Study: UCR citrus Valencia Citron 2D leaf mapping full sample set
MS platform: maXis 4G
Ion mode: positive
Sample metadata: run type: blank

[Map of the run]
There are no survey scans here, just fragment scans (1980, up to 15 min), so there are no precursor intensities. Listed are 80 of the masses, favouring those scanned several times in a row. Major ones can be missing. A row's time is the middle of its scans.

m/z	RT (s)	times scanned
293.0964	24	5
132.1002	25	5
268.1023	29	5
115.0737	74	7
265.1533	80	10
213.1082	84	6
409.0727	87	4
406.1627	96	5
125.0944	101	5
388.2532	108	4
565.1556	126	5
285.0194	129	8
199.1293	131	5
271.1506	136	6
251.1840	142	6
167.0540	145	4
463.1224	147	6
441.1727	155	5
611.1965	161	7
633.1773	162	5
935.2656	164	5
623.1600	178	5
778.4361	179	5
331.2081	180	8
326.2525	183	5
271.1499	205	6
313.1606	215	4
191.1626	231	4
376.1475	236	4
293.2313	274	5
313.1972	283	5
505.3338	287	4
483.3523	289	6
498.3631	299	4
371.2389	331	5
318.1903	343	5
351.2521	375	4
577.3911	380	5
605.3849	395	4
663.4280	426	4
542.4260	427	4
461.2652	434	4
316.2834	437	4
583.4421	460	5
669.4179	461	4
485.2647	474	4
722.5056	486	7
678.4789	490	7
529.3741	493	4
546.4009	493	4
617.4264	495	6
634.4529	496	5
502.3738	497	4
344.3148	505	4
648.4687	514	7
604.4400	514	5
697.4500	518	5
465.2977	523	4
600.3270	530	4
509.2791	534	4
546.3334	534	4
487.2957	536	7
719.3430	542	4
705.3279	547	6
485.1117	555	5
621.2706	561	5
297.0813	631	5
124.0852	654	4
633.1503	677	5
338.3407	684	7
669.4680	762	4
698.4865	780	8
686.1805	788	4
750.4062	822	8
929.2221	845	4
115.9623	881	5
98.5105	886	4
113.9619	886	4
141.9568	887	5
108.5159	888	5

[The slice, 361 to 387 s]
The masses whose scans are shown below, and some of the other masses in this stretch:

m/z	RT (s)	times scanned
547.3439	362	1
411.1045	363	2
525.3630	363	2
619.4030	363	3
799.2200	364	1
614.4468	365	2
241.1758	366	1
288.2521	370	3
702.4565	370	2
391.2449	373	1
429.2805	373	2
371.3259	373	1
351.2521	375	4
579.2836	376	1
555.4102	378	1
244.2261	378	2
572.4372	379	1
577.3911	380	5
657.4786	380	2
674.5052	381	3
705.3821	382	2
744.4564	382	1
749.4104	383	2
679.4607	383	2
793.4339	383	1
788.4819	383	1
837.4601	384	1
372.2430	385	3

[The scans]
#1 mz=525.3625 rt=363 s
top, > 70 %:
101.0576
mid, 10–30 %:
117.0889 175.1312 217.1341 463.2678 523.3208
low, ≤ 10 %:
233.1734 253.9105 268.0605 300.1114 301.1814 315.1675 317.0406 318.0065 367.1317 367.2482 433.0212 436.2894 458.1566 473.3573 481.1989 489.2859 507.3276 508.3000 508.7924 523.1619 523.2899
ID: Best ion formula, uncertain: C26H53O10+. Some main peaks are unassigned, so the spectrum may be mixed.

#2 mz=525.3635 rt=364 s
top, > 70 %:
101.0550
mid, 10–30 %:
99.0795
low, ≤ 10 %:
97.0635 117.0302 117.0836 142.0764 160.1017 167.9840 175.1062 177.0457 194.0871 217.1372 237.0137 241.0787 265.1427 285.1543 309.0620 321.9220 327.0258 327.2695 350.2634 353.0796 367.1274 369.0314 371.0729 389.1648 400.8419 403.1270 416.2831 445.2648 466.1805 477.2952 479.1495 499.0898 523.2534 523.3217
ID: Best ion formula, uncertain: C26H53O10+. A better scan would help confirm this. Some main peaks are unassigned, so the spectrum may be mixed.

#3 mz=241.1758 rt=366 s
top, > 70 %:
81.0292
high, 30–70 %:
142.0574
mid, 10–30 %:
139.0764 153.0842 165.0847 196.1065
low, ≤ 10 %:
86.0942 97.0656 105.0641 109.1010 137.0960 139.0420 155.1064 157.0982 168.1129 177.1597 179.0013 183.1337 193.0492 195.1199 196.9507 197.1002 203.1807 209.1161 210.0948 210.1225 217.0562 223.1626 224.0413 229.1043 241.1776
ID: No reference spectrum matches. No confident formula.

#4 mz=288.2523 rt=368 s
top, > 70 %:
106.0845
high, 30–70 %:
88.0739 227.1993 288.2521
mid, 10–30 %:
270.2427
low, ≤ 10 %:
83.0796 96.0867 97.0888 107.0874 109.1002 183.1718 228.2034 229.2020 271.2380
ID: Ion formula C16H34NO3+; adduct and structure open. A better scan would help confirm this. Some main peaks are unassigned, so the spectrum may be mixed.

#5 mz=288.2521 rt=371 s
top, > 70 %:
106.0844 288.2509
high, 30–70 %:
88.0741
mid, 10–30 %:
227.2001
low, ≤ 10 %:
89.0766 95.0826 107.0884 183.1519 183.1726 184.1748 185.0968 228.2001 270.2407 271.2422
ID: Best ion formula, uncertain: C16H34NO3+. A better scan would help confirm this.

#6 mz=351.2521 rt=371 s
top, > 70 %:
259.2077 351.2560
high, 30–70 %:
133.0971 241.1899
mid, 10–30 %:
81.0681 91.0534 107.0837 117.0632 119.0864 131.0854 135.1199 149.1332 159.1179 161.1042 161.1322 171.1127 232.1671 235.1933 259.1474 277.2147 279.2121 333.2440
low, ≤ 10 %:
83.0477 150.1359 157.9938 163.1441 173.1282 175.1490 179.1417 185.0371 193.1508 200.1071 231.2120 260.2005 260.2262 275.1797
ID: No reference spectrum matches. No confident formula. Low-mass fragments fit 161.1322 C12H17+, 149.1332 C11H17+, 131.0854 C10H11+, 119.0864 C9H11+.

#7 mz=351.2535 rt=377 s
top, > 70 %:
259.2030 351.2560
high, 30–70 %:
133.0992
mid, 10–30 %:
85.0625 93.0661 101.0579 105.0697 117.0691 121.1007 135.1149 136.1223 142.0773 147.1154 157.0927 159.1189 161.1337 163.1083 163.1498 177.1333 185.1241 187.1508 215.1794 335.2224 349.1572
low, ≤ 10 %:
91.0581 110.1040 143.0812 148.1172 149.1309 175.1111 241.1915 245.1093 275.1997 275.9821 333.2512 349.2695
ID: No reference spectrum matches. No confident formula. Low-mass fragments fit 121.1007 C9H13+, 105.0697 C8H9+.

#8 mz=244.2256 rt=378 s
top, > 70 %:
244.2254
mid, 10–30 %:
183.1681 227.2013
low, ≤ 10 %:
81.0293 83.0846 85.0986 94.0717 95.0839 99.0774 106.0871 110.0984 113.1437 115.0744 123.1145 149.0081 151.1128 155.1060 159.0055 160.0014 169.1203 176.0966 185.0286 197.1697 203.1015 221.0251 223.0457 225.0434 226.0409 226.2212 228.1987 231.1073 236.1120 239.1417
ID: [M+H]+ of C14H29NO2; probably N-lauroylethanolamine, CCCCCCCCCCCC(=O)NCCO or a near isomer.

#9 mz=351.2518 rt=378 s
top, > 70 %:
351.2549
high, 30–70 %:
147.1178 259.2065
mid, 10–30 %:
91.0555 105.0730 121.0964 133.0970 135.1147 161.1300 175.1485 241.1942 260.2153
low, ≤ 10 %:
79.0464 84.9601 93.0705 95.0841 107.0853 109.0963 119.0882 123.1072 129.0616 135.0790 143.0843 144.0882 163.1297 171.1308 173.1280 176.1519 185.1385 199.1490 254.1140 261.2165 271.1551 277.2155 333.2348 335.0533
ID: Ion C21H35O4+, likely [M+H]+ of C21H34O4; structure open.

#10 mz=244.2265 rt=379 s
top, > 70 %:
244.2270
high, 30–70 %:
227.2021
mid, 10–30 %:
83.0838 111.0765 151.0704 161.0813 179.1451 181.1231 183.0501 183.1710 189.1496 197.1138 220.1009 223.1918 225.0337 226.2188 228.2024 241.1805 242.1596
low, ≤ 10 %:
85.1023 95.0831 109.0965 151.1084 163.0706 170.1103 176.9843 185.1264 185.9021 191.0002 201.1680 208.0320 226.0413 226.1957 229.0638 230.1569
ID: Ion formula C14H30NO2+; adduct and structure open.

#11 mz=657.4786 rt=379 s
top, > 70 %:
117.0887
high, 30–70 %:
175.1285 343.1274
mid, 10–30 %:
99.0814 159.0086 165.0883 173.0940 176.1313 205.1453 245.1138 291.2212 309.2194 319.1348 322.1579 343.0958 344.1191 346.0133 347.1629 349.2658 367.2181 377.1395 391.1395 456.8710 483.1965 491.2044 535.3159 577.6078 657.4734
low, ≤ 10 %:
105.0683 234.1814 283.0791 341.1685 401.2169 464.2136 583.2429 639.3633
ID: Best ion formula, uncertain: C33H69O12+. A better scan would help confirm this. Some main peaks are unassigned, so the spectrum may be mixed.

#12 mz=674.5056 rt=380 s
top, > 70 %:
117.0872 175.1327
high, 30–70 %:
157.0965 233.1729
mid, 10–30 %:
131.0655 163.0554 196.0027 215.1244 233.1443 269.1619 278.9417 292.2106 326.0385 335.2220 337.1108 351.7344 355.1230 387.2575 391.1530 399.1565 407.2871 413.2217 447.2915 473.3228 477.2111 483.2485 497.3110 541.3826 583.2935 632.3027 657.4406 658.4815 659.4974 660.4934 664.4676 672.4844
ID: Best ion formula, uncertain: C33H72NO12+. This ion alone may not settle the call.

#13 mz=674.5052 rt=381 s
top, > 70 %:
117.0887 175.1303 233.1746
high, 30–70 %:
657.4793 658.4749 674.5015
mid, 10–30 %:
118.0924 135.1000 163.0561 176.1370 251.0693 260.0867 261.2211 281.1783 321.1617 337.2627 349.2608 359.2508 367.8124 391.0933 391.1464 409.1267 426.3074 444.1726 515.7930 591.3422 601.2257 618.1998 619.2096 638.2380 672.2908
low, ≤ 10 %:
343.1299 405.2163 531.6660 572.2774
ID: Best ion formula, uncertain: C33H72NO12+. This ion alone may not settle the call.

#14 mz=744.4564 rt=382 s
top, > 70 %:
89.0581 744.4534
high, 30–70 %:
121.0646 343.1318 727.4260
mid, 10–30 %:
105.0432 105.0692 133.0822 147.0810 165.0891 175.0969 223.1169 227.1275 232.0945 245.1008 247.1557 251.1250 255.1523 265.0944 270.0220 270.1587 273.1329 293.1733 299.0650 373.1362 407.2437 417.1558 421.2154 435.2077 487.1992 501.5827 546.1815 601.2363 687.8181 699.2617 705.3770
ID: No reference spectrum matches. No confident formula. Losses from the precursor: NH3 to 727.4260. Low-mass fragments fit 89.0581 C4H9O2+.

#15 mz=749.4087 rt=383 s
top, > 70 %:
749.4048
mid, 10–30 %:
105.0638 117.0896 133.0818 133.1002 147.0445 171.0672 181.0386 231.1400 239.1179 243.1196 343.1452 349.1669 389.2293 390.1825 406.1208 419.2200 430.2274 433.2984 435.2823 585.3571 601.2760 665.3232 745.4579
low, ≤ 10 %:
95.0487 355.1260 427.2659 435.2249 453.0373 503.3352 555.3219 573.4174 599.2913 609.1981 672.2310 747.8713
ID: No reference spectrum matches. No confident formula.

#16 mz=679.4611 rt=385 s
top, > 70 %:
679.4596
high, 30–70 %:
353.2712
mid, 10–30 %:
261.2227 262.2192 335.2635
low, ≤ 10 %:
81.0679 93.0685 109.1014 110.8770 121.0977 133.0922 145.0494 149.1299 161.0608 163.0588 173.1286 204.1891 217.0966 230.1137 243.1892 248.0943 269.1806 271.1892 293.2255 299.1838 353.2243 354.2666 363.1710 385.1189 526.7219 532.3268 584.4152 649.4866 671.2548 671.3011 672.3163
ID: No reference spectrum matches. No confident formula. Low-mass fragments fit 109.1014 C8H13+.

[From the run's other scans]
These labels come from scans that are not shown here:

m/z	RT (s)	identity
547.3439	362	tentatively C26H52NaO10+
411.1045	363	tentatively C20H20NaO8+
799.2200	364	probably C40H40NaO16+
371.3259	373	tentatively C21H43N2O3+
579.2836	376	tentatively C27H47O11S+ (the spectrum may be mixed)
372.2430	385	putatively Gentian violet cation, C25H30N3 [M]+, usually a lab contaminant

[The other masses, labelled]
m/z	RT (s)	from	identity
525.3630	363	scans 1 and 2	tentatively C26H53O10+ (the spectrum may be mixed)
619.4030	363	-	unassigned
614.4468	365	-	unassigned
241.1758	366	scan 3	unassigned
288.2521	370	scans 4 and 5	probably C16H34NO3+ (the spectrum may be mixed)
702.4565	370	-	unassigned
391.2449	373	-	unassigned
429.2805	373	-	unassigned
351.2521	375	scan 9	probably C21H34O4 [M+H]+
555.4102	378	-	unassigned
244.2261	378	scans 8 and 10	likely N-lauroylethanolamine or an isomer, C14H29NO2 [M+H]+
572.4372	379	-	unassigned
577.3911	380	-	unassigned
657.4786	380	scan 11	tentatively C33H69O12+ (the spectrum may be mixed)
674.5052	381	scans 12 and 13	tentatively C33H72NO12+
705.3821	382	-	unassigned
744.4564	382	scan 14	unassigned
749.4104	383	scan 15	unassigned
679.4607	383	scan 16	unassigned
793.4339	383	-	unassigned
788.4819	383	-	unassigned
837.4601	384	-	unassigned